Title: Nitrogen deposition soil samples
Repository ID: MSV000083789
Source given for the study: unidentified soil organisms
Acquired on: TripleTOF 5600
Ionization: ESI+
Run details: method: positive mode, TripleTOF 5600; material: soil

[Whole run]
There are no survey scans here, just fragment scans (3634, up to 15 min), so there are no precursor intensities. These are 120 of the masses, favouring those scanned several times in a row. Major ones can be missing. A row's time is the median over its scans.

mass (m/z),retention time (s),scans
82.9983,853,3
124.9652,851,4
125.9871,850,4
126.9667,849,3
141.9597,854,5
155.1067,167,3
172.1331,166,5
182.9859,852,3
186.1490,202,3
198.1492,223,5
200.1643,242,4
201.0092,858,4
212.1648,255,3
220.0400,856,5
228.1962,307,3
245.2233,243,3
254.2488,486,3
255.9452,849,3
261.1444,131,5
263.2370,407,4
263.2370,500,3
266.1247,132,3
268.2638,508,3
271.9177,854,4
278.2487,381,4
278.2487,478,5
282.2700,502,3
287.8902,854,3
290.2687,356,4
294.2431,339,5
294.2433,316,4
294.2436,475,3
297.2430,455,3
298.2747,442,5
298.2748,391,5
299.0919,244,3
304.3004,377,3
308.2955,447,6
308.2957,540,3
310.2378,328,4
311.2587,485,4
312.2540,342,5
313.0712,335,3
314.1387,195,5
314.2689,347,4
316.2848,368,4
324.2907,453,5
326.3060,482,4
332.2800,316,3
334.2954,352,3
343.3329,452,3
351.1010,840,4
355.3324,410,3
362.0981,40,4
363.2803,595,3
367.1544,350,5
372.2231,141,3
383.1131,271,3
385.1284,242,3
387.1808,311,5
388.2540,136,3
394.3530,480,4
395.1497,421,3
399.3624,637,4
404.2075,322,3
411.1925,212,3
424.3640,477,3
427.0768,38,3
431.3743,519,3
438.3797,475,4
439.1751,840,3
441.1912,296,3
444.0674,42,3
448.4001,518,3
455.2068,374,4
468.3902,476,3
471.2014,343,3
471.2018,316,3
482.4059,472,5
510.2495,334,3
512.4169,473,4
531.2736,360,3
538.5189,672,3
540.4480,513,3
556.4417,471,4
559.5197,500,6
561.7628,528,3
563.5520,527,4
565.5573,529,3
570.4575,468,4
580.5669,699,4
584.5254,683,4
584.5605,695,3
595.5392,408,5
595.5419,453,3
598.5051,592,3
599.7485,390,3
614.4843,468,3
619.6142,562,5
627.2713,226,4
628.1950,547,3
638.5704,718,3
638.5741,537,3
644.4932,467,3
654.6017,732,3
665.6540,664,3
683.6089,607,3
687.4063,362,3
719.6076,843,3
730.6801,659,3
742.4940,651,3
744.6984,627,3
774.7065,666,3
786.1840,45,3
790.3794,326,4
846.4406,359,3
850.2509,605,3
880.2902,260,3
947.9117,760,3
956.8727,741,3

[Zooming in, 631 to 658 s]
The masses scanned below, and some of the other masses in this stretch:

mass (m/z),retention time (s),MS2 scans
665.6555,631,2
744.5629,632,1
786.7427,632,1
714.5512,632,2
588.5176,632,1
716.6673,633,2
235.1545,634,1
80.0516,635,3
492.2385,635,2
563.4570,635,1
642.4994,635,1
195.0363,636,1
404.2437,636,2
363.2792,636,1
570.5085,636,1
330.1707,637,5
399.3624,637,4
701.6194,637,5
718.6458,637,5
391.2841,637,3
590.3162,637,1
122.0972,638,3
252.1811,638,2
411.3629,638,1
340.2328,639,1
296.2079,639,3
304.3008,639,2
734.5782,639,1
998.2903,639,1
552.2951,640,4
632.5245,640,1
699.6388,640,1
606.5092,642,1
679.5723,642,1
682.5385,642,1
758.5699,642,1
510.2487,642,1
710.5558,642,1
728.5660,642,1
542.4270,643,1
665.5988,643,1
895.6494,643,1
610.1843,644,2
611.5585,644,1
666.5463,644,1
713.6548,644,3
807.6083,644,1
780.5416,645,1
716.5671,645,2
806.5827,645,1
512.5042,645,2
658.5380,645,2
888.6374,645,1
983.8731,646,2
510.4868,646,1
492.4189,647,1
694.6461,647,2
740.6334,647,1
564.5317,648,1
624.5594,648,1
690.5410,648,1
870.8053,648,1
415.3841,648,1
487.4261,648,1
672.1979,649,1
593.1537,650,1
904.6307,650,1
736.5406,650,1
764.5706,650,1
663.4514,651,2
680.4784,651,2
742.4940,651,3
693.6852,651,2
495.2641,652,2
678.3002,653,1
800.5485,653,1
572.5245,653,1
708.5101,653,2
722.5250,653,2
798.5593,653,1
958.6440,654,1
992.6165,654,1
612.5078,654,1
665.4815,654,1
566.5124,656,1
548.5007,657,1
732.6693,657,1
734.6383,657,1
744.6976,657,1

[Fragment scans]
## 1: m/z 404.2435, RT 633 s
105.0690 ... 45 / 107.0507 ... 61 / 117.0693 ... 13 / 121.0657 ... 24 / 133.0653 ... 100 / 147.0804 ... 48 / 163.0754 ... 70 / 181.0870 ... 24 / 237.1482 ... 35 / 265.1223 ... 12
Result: The ion is C23H34NO5+.
Peak formulas, by exact mass: 237.1482: C14H21O3+; 181.0870: C10H13O3+; 163.0754: C10H11O2+; 147.0804: C10H11O+; 133.0653: C9H9O+; 121.0657: C8H9O+; 117.0693: C9H9+; 107.0507: C7H7O+; 105.0690: C8H9+

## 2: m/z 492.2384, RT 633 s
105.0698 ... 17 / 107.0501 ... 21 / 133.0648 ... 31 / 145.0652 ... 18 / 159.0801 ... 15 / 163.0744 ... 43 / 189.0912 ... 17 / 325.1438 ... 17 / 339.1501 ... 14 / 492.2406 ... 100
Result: The ion is C29H34NO6+.
Peak formulas, by exact mass: 492.2406: C29H34NO6+ precursor; 325.1438: C20H21O4+; 189.0912: C12H13O2+; 163.0744: C10H11O2+; 159.0801: C11H11O+; 145.0652: C10H9O+; 133.0648: C9H9O+; 107.0501: C7H7O+; 105.0698: C8H9+

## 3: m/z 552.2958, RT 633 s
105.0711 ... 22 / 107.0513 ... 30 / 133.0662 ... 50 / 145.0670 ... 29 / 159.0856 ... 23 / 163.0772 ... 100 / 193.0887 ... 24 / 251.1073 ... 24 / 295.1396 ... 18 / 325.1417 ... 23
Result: Tentative composition C32H42NO7+.
Peak formulas, by exact mass: 325.1417: C20H21O4+; 251.1073: C17H15O2+; 163.0772: C10H11O2+; 133.0662: C9H9O+; 105.0711: C8H9+

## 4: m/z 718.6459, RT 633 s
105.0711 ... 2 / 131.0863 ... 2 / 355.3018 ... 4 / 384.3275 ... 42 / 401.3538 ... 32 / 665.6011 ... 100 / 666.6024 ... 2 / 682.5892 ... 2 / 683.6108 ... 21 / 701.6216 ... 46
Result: Ion C44H84N3O4+, likely [M+NH4]+ of C44H80N2O4; structure open.
Peak formulas, by exact mass: 701.6216: C44H81N2O4+ (NH3 lost); 683.6108: C44H79N2O3+ (H2O + NH3 lost); 665.6011: C44H77N2O2+ (2 H2O + NH3 lost); 401.3538: C26H45N2O+; 384.3275: C26H42NO+; 355.3018: C25H39O+

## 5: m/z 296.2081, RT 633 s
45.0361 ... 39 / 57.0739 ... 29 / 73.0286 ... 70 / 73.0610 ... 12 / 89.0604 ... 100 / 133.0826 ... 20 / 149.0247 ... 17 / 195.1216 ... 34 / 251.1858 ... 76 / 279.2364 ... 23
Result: Ion C13H30NO6+, likely [M+NH4]+ of C13H26O6; structure open.
Peak formulas, by exact mass: 251.1858: C12H27O5+ (CH3NO lost); 195.1216: C8H19O5+; 89.0604: C4H9O2+; 73.0286: C3H5O2+
Ranked candidates for C13H26O6 [M+NH4]+: CCCCOCCOCCOCCOCCOC=O (in silico) (0.22); not listed (0.78)

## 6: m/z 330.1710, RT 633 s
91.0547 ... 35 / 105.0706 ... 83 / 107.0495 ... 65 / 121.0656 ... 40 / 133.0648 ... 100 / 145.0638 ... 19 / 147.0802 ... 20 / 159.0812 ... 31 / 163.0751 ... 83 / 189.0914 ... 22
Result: Tentative: 2,2`-{Methylenebis[(4,1-phenylene)oxymethylene]}bis(oxirane) (C19H20O4, [M+NH4]+), c1cc(OCC2CO2)ccc1Cc1ccc(OCC2CO2)cc1, or a close isomer.
Peak formulas, by exact mass: 189.0914: C12H13O2+; 163.0751: C10H11O2+; 159.0812: C11H11O+; 147.0802: C10H11O+; 145.0638: C10H9O+; 133.0648: C9H9O+; 121.0656: C8H9O+; 107.0495: C7H7O+; 91.0547: C7H7+

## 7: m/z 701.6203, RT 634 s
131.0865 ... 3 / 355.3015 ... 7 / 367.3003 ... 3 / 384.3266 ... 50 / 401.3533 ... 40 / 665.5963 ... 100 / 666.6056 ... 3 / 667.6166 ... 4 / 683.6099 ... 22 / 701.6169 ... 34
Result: Tentatively CCCCCCC(O)CCCCCCCCCCC(=O)NCc1cccc(CNC(=O)CCCCCCCCCCC(O)CCCCCC)c1 or a related isomer (C44H80N2O4, [M+H]+).
Peak formulas, by exact mass: 701.6169: C44H81N2O4+ precursor; 683.6099: C44H79N2O3+ (H2O lost); 665.5963: C44H77N2O2+ (2 H2O lost); 401.3533: C26H45N2O+; 384.3266: C26H42NO+; 355.3015: C25H39O+

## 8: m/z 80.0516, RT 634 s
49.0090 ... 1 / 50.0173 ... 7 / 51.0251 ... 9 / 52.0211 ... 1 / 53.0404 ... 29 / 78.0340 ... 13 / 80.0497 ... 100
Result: The ion is C5H6N+.

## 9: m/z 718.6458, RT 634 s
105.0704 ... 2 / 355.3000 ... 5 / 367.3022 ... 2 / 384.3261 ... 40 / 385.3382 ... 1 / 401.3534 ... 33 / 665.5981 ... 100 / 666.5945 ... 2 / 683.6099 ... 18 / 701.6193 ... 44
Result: Ion C44H84N3O4+, likely [M+NH4]+ of C44H80N2O4; structure open.
Peak formulas, by exact mass: 701.6193: C44H81N2O4+ (NH3 lost); 683.6099: C44H79N2O3+ (H2O + NH3 lost); 665.5981: C44H77N2O2+ (2 H2O + NH3 lost); 401.3534: C26H45N2O+; 355.3000: C25H39O+

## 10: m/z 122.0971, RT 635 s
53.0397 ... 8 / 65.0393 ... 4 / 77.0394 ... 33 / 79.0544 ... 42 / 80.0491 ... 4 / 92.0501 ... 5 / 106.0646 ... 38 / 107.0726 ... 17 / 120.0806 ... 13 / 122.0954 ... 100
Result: The ion is C8H12N+.
Peak formulas, by exact mass: 122.0954: C8H12N+ precursor; 106.0646: C7H8N+ (CH4 lost); 92.0501: C6H6N+ (C2H6 lost); 80.0491: C5H6N+ (C3H6 lost); 79.0544: C6H7+ (C2H5N lost); 77.0394: C6H5+ (C2H7N lost); 65.0393: C5H5+ (C3H7N lost); 53.0397: C4H5+ (C4H7N lost)

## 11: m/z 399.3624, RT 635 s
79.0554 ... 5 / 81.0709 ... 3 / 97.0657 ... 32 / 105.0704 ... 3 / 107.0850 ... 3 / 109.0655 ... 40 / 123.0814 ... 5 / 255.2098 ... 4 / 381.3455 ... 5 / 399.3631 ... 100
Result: Tentatively campest-4-en-3-one, CC(C)C(C)CCC(C)C1CCC2C3CCC4=CC(=O)CCC4(C)C3CCC12C (C28H46O, [M+H]+).
Peak formulas, by exact mass: 399.3631: C28H47O+ precursor; 255.2098: C19H27+; 123.0814: C8H11O+; 109.0655: C7H9O+; 107.0850: C8H11+; 105.0704: C8H9+; 97.0657: C6H9O+; 81.0709: C6H9+; 79.0554: C6H7+
Ranked candidates for C28H46O [M+H]+: campest-4-en-3-one, CC(C)C(C)CCC(C)C1CCC2C3CCC4=CC(=O)CCC4(C)C3CCC12C (0.69); CCC(C)CCCC(C)C1CCC2C3CCC4=CC(=O)CCC4(C)C3CCC12C (0.03); not listed (0.28)

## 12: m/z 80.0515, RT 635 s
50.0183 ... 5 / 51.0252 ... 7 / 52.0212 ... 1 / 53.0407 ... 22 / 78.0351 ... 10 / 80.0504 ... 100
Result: The ion is C5H6N+.

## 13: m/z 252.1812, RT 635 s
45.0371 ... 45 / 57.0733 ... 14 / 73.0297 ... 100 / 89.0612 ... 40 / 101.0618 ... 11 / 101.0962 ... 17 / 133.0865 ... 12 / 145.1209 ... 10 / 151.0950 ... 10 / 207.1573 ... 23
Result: The ion is C11H26NO5+. Another ion of the same compound would help confirm this.
Peak formulas, by exact mass: 133.0865: C6H13O3+; 101.0962: C6H13O+; 89.0612: C4H9O2+; 73.0297: C3H5O2+

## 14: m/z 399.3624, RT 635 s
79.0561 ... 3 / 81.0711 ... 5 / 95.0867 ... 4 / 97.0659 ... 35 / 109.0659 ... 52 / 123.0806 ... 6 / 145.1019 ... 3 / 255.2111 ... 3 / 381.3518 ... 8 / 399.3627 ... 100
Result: Tentatively campest-4-en-3-one, CC(C)C(C)CCC(C)C1CCC2C3CCC4=CC(=O)CCC4(C)C3CCC12C (C28H46O, [M+H]+).
Peak formulas, by exact mass: 399.3627: C28H47O+ precursor; 381.3518: C28H45+ (H2O lost); 255.2111: C19H27+; 145.1019: C11H13+; 123.0806: C8H11O+; 109.0659: C7H9O+; 97.0659: C6H9O+; 95.0867: C7H11+; 81.0711: C6H9+
Ranked candidates for C28H46O [M+H]+: campest-4-en-3-one, CC(C)C(C)CCC(C)C1CCC2C3CCC4=CC(=O)CCC4(C)C3CCC12C (0.69); CCC(C)CCCC(C)C1CCC2C3CCC4=CC(=O)CCC4(C)C3CCC12C (0.03); not listed (0.28)

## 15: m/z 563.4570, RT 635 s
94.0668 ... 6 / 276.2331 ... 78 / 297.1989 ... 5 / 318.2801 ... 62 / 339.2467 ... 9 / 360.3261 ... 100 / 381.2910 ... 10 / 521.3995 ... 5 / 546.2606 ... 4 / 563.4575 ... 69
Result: Ion C37H59N2O2+, likely [M+H]+ of C37H58N2O2; structure open.
Peak formulas, by exact mass: 563.4575: C37H59N2O2+ precursor; 381.2910: C25H37N2O+; 360.3261: C24H42NO+; 339.2467: C22H31N2O+; 318.2801: C21H36NO+; 297.1989: C19H25N2O+; 276.2331: C18H30NO+; 94.0668: C6H8N+
Ranked candidates for C37H58N2O2 [M+H]+: CCCCCCCCCCCC(=O)N(C(=O)Nc1c(C(C)C)cccc1C(C)C)c1c(C(C)C)cccc1C(C)C (in silico) (0.15); not listed (0.85)

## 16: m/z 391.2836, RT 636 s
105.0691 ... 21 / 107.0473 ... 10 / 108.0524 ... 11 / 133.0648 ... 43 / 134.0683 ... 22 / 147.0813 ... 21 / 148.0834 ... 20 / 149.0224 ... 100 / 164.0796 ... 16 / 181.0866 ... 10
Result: Ion C24H39O4+, likely [M+H]+ of C24H38O4; structure open. Likely class: Benzene and substituted derivatives.
Peak formulas, by exact mass: 181.0866: C10H13O3+; 149.0224: C8H5O3+; 147.0813: C10H11O+; 133.0648: C9H9O+; 105.0691: C8H9+

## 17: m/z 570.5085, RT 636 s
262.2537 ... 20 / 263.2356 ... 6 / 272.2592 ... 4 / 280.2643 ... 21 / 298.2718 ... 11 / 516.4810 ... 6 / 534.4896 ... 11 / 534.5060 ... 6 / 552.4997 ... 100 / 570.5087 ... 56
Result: The ion is C34H68NO5+.
Peak formulas, by exact mass: 570.5087: C34H68NO5+ precursor; 552.4997: C34H66NO4+ (H2O lost); 534.4896: C34H64NO3+ (2 H2O lost); 516.4810: C34H62NO2+ (3 H2O lost); 298.2718: C18H36NO2+; 280.2643: C18H34NO+; 263.2356: C18H31O+; 262.2537: C18H32N+

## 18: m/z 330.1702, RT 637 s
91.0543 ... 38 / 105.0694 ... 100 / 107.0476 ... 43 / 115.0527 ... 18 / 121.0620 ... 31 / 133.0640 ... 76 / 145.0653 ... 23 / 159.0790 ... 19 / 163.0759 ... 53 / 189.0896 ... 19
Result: Tentatively c1cc(OCC2CO2)ccc1Cc1ccc(OCC2CO2)cc1 or a related isomer (C19H20O4, [M+NH4]+). Likely class: Benzene and substituted derivatives.
Peak formulas, by exact mass: 189.0896: C12H13O2+; 163.0759: C10H11O2+; 145.0653: C10H9O+; 133.0640: C9H9O+; 105.0694: C8H9+; 91.0543: C7H7+
Ranked candidates for C19H20O4 [M+NH4]+: c1cc(OCC2CO2)ccc1Cc1ccc(OCC2CO2)cc1 (0.30); c1ccc(OCC2CO2)c(Cc2ccccc2OCC2CO2)c1 (0.12); c1ccc(OCC2CO2)c(Cc2ccc(OCC3CO3)cc2)c1 (0.07); not listed (0.51)

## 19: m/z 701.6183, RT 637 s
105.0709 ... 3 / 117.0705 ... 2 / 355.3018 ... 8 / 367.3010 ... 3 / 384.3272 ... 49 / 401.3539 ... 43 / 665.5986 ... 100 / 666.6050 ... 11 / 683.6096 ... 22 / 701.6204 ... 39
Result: Tentatively CCCCCCC(O)CCCCCCCCCCC(=O)NCc1cccc(CNC(=O)CCCCCCCCCCC(O)CCCCCC)c1 or a related isomer (C44H80N2O4, [M+H]+). Likely class: Fatty Acyls.
Peak formulas, by exact mass: 701.6204: C44H81N2O4+ precursor; 683.6096: C44H79N2O3+ (H2O lost); 665.5986: C44H77N2O2+ (2 H2O lost); 401.3539: C26H45N2O+; 384.3272: C26H42NO+; 355.3018: C25H39O+

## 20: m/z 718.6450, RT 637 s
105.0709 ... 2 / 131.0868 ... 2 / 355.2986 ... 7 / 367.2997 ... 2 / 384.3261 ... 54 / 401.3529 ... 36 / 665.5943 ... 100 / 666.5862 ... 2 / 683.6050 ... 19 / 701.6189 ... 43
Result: Ion C44H84N3O4+, likely [M+NH4]+ of C44H80N2O4; structure open.
Peak formulas, by exact mass: 701.6189: C44H81N2O4+ (NH3 lost); 683.6050: C44H79N2O3+ (H2O + NH3 lost); 665.5943: C44H77N2O2+ (2 H2O + NH3 lost); 401.3529: C26H45N2O+

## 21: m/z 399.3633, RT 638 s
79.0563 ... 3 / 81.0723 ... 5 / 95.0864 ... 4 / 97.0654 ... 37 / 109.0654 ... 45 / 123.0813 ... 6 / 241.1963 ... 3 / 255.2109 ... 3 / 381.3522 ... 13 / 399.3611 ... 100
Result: Tentatively campest-4-en-3-one, CC(C)C(C)CCC(C)C1CCC2C3CCC4=CC(=O)CCC4(C)C3CCC12C (C28H46O, [M+H]+).
Peak formulas, by exact mass: 399.3611: C28H47O+ precursor; 381.3522: C28H45+ (H2O lost); 255.2109: C19H27+; 241.1963: C18H25+; 123.0813: C8H11O+; 109.0654: C7H9O+; 97.0654: C6H9O+; 95.0864: C7H11+
Ranked candidates for C28H46O [M+H]+: campest-4-en-3-one, CC(C)C(C)CCC(C)C1CCC2C3CCC4=CC(=O)CCC4(C)C3CCC12C (0.69); CCC(C)CCCC(C)C1CCC2C3CCC4=CC(=O)CCC4(C)C3CCC12C (0.03); not listed (0.28)

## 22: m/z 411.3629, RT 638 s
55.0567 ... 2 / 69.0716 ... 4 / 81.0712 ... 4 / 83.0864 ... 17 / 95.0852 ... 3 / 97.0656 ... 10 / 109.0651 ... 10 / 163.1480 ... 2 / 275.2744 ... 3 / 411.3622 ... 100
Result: The ion is C29H47O+.
Peak formulas, by exact mass: 411.3622: C29H47O+ precursor; 275.2744: C20H35+; 163.1480: C12H19+; 109.0651: C7H9O+; 97.0656: C6H9O+; 95.0852: C7H11+; 83.0864: C6H11+; 81.0712: C6H9+; 69.0716: C5H9+

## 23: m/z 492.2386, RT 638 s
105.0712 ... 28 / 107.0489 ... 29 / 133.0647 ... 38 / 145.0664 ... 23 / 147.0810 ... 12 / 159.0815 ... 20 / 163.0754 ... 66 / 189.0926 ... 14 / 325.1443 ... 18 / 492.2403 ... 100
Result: Ion C29H34NO6+, likely [M+NH4]+ of C29H30O6; structure open.
Peak formulas, by exact mass: 492.2403: C29H34NO6+ precursor; 325.1443: C20H21O4+; 189.0926: C12H13O2+; 163.0754: C10H11O2+; 159.0815: C11H11O+; 147.0810: C10H11O+; 145.0664: C10H9O+; 133.0647: C9H9O+; 107.0489: C7H7O+; 105.0712: C8H9+
Ranked candidates for C29H30O6 [M+NH4]+: c1ccc(OCC2CO2)c(Cc2cccc(Cc3ccccc3OCC3CO3)c2OCC2CO2)c1 (0.09); CC(c1ccc(OCC2CO2)cc1)(c1ccc(OCC2CO2)cc1)c1ccc(OCC2CO2)cc1 (0.06); c1cc(OCC2CO2)ccc1Cc1ccc(Cc2ccc(OCC3CO3)cc2)c(OCC2CO2)c1 (0.04); not listed (0.81)

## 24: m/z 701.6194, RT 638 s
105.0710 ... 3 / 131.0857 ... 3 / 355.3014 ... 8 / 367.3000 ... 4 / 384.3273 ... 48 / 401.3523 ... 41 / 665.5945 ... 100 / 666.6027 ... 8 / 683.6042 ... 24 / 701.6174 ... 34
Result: Tentatively CCCCCCC(O)CCCCCCCCCCC(=O)NCc1cccc(CNC(=O)CCCCCCCCCCC(O)CCCCCC)c1 or a related isomer (C44H80N2O4, [M+H]+).
Peak formulas, by exact mass: 701.6174: C44H81N2O4+ precursor; 683.6042: C44H79N2O3+ (H2O lost); 665.5945: C44H77N2O2+ (2 H2O lost); 401.3523: C26H45N2O+; 384.3273: C26H42NO+; 355.3014: C25H39O+

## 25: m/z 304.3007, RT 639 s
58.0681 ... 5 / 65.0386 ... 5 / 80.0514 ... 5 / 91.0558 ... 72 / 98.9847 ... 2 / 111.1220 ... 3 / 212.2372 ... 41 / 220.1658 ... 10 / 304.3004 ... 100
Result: The ion is C21H38N+. Likely class: Benzene and substituted derivatives.
Peak formulas, by exact mass: 304.3004: C21H38N+ precursor; 212.2372: C14H30N+ (C7H8 lost); 91.0558: C7H7+; 65.0386: C5H5+

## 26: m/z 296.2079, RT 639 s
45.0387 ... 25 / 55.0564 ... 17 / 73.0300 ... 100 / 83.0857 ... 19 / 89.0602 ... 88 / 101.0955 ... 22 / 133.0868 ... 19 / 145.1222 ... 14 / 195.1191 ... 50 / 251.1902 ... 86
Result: Ion C13H30NO6+, likely [M+NH4]+ of C13H26O6; structure open.
Peak formulas, by exact mass: 145.1222: C8H17O2+; 133.0868: C6H13O3+; 101.0955: C6H13O+; 89.0602: C4H9O2+; 83.0857: C6H11+; 73.0300: C3H5O2+
Ranked candidates for C13H26O6 [M+NH4]+: CCCCOCCOCCOCCOCCOC=O (in silico) (0.22); not listed (0.78)

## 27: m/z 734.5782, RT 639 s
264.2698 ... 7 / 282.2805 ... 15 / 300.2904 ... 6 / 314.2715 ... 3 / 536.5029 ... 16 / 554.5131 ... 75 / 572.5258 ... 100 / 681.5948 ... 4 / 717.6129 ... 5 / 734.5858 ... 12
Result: Ion C40H80NO10+, likely [M+H]+ of C40H79NO10; structure open.
Peak formulas, by exact mass: 734.5858: C40H80NO10+ precursor; 572.5258: C34H70NO5+; 554.5131: C34H68NO4+; 536.5029: C34H66NO3+; 300.2904: C18H38NO2+; 282.2805: C18H36NO+; 264.2698: C18H34N+

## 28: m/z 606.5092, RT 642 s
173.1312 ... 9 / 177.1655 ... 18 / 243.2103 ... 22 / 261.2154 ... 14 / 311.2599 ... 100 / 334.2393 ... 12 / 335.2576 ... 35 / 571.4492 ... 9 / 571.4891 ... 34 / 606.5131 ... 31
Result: Ion C37H68NO5+, likely [M+NH4]+ of C37H64O5; structure open. Likely class: Glycerolipids.
Peak formulas, by exact mass: 606.5131: C37H68NO5+ precursor; 335.2576: C21H35O3+; 334.2393: C20H32NO3+; 311.2599: C19H35O3+; 243.2103: C18H27+; 177.1655: C13H21+; 173.1312: C13H17+

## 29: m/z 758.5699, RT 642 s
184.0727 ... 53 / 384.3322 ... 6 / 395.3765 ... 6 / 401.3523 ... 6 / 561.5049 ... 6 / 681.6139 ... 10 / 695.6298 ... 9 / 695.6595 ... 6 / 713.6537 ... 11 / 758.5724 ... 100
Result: Lipid: PC 34:2 (C42H80NO8P, [M+H]+).
Peak formulas, by exact mass: 758.5724: C42H81NO8P+ precursor; 184.0727: C5H15NO4P+

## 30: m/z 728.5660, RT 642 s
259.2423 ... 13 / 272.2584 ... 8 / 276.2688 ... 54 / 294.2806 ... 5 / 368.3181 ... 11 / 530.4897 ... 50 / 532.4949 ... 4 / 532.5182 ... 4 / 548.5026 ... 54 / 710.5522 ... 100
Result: Ion C41H78NO9+, likely [M+H]+ of C41H77NO9; structure open.
Peak formulas, by exact mass: 710.5522: C41H76NO8+ (H2O lost); 548.5026: C35H66NO3+; 368.3181: C22H42NO3+; 294.2806: C19H36NO+; 276.2688: C19H34N+; 272.2584: C16H34NO2+; 259.2423: C19H31+

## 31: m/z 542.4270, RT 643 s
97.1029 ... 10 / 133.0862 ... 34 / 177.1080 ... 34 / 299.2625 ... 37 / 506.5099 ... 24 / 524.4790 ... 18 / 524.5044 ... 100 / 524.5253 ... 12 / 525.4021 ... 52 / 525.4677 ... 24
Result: Neutral losses: NH3 to 525.4021. Small ions: 97.1029 C7H13+. No formula scored well. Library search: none.

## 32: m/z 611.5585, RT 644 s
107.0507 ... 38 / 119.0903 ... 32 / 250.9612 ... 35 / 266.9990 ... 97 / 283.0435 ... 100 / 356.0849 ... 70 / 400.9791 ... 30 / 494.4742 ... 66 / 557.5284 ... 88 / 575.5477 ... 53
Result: Neutral losses: 3 H2O to 557.5284. No formula scored well. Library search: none.

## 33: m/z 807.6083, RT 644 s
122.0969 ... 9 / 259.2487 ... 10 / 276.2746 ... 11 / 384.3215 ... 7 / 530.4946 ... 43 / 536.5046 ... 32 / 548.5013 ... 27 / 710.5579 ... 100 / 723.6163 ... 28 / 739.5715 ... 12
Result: Small ions: 122.0969 C8H12N+. No formula scored well. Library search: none.

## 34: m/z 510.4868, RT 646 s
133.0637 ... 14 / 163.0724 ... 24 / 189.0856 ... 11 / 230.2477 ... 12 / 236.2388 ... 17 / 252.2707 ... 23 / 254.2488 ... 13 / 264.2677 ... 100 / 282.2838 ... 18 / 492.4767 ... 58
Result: Ion C32H64NO3+, likely [M+H]+ of C32H63NO3; structure open.
Peak formulas, by exact mass: 492.4767: C32H62NO2+ (H2O lost); 264.2677: C18H34N+; 254.2488: C16H32NO+; 252.2707: C17H34N+; 236.2388: C16H30N+; 230.2477: C14H32NO+; 133.0637: C9H9O+

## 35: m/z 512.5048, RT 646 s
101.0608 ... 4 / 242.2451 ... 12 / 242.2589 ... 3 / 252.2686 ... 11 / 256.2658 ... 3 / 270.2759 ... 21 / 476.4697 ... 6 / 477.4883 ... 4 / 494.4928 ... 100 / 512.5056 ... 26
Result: Ion C32H66NO3+, likely [M+H]+ of C32H65NO3; structure open.
Peak formulas, by exact mass: 512.5056: C32H66NO3+ precursor; 494.4928: C32H64NO2+ (H2O lost); 252.2686: C17H34N+

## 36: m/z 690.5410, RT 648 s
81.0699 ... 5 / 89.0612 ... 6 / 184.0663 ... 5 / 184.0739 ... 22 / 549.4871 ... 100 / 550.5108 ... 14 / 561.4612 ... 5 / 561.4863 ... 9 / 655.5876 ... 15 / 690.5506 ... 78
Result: Small ions: 89.0612 C4H9O2+. Candidate ion formulas, none certain: C38H77NO7P+ 0.32. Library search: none.

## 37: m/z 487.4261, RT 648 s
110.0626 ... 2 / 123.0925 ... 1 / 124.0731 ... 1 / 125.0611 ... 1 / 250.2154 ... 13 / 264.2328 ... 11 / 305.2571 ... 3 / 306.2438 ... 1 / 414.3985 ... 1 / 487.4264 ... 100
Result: Tentatively CCCCCCCCCCCc1nc(Cc2nc(CCCCCCCCCCC)oc2C)c(C)o1 or a related isomer (C31H54N2O2, [M+H]+).
Peak formulas, by exact mass: 487.4264: C31H55N2O2+ precursor; 306.2438: C19H32NO2+; 305.2571: C19H33N2O+; 264.2328: C17H30NO+; 250.2154: C16H28NO+; 125.0611: C7H9O2+; 123.0925: C7H11N2+

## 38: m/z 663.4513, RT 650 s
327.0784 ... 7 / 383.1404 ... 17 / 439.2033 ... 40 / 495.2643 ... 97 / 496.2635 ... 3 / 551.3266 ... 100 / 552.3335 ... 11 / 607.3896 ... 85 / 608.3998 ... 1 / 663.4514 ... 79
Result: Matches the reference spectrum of Tris(2,4-di-tert-butylphenyl)phosphate. Formula C42H63O4P, ion [M+H]+, structure CC(C)(C)c1ccc(OP(=O)(Oc2ccc(C(C)(C)C)cc2C(C)(C)C)Oc2ccc(C(C)(C)C)cc2C(C)(C)C)c(C(C)(C)C)c1.
Peak formulas, by exact mass: 663.4514: C42H64O4P+ precursor; 607.3896: C38H56O4P+ (C4H8 lost); 551.3266: C34H48O4P+; 495.2643: C30H40O4P+; 439.2033: C26H32O4P+; 383.1404: C22H24O4P+

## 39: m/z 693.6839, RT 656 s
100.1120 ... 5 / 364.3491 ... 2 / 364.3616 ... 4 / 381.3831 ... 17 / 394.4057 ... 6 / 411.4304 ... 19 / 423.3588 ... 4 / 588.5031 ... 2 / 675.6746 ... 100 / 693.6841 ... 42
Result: Tentative composition C44H89N2O3+.
Peak formulas, by exact mass: 693.6841: C44H89N2O3+ precursor; 675.6746: C44H87N2O2+ (H2O lost); 411.4304: C26H55N2O+; 394.4057: C26H52NO+; 381.3831: C24H49N2O+; 100.1120: C6H14N+

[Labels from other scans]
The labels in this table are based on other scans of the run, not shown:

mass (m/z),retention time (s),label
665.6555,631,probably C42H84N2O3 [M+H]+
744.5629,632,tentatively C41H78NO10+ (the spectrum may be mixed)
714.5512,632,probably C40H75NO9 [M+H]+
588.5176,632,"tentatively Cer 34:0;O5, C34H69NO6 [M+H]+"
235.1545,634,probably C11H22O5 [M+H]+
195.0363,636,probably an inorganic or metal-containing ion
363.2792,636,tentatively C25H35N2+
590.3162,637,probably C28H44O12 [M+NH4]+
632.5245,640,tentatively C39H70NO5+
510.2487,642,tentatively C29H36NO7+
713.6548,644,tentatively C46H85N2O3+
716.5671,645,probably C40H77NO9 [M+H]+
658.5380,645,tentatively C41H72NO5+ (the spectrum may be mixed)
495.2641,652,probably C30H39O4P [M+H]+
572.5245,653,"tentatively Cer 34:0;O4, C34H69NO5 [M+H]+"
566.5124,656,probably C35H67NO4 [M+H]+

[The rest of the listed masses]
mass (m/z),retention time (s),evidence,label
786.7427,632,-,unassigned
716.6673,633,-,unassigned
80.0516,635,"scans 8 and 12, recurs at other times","probably C5H6N+ (perhaps background, or a peak's tail)"
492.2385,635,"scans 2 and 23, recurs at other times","probably C29H30O6 [M+NH4]+ (perhaps background, or a peak's tail)"
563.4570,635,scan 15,probably C37H58N2O2 [M+H]+
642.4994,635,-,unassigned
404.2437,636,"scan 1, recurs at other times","C23H34NO5+ (perhaps background, or a peak's tail)"
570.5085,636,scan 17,C34H68NO5+
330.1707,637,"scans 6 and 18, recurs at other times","tentatively 2,2`-{Methylenebis[(4,1-phenylene)oxymethylene]}bis(oxirane) or an isomer, C19H20O4 [M+NH4]+, usually a lab contaminant (perhaps background, or a peak's tail)"
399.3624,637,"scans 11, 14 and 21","tentatively campest-4-en-3-one, C28H46O [M+H]+"
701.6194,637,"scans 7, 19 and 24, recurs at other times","tentatively CCCCCCC(O)CCCCCCCCCCC(=O)NCc1cccc(CNC(=O)CCCCCCCCCCC(O)CCCCCC)c1 or an isomer, C44H80N2O4 [M+H]+, usually a lab contaminant (perhaps background, or a peak's tail)"
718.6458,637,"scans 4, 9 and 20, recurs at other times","probably C44H80N2O4 [M+NH4]+ (perhaps background, or a peak's tail)"
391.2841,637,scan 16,probably C24H38O4 [M+H]+
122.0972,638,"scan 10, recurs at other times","C8H12N+ (perhaps background, or a peak's tail)"
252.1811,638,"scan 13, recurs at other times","probably C11H26NO5+ (perhaps background, or a peak's tail)"
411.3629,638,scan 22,C29H47O+
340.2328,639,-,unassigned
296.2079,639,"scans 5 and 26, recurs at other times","probably C13H26O6 [M+NH4]+ (perhaps background, or a peak's tail)"
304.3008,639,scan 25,C21H38N+
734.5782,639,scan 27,probably C40H79NO10 [M+H]+
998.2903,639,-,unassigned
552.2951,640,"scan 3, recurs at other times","tentatively C32H42NO7+ (perhaps background, or a peak's tail)"
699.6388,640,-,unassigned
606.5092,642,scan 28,probably C37H64O5 [M+NH4]+
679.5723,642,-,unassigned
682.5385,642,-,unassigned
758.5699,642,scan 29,"PC 34:2, C42H80NO8P [M+H]+"
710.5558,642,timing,probably [M+H-H2O]+ of the molecule that gives 728.5660 (C41H77NO9)
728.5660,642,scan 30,probably C41H77NO9 [M+H]+
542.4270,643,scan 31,unassigned
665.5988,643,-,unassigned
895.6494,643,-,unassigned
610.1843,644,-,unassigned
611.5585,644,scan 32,unassigned
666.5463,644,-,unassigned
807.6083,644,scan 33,unassigned
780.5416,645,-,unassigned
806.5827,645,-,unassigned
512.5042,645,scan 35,probably C32H65NO3 [M+H]+
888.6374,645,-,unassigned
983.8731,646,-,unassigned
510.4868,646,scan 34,probably C32H63NO3 [M+H]+
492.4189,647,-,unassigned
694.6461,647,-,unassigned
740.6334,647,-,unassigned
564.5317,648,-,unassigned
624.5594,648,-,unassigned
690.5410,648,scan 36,unassigned
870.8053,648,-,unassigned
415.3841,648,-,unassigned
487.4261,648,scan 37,"tentatively CCCCCCCCCCCc1nc(Cc2nc(CCCCCCCCCCC)oc2C)c(C)o1 or an isomer, C31H54N2O2 [M+H]+"
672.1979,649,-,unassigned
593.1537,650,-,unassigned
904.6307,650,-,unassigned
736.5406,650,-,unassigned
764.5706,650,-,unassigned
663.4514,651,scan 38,"putatively Tris(2,4-di-tert-butylphenyl)phosphate, C42H63O4P [M+H]+, usually a lab contaminant"
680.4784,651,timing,"probably [M+NH4]+ of the molecule that gives 663.4514 (putatively Tris(2,4-di-tert-butylphenyl)phosphate), usually a lab contaminant"
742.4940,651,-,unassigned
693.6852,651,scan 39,tentatively C44H89N2O3+
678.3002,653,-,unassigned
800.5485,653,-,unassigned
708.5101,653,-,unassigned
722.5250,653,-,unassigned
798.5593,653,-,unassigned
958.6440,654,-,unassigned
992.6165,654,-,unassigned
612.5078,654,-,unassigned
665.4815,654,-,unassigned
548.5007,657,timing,probably [M+H-H2O]+ of the molecule that gives 566.5124 (C35H67NO4)
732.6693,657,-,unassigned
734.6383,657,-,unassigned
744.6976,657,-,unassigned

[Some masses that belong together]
- At 642 s, 2 masses probably come from one molecule, C41H77NO9: 728.5660 [M+H]+ and 710.5558 [M+H-H2O]+.
- At 651 s, 2 masses probably come from one molecule, putatively Tris(2,4-di-tert-butylphenyl)phosphate (C42H63O4P), usually a lab contaminant: 663.4514 [M+H]+ and 680.4784 [M+NH4]+.
- At 656 s, 2 masses probably come from one molecule, C35H67NO4: 566.5124 [M+H]+ and 548.5007 [M+H-H2O]+.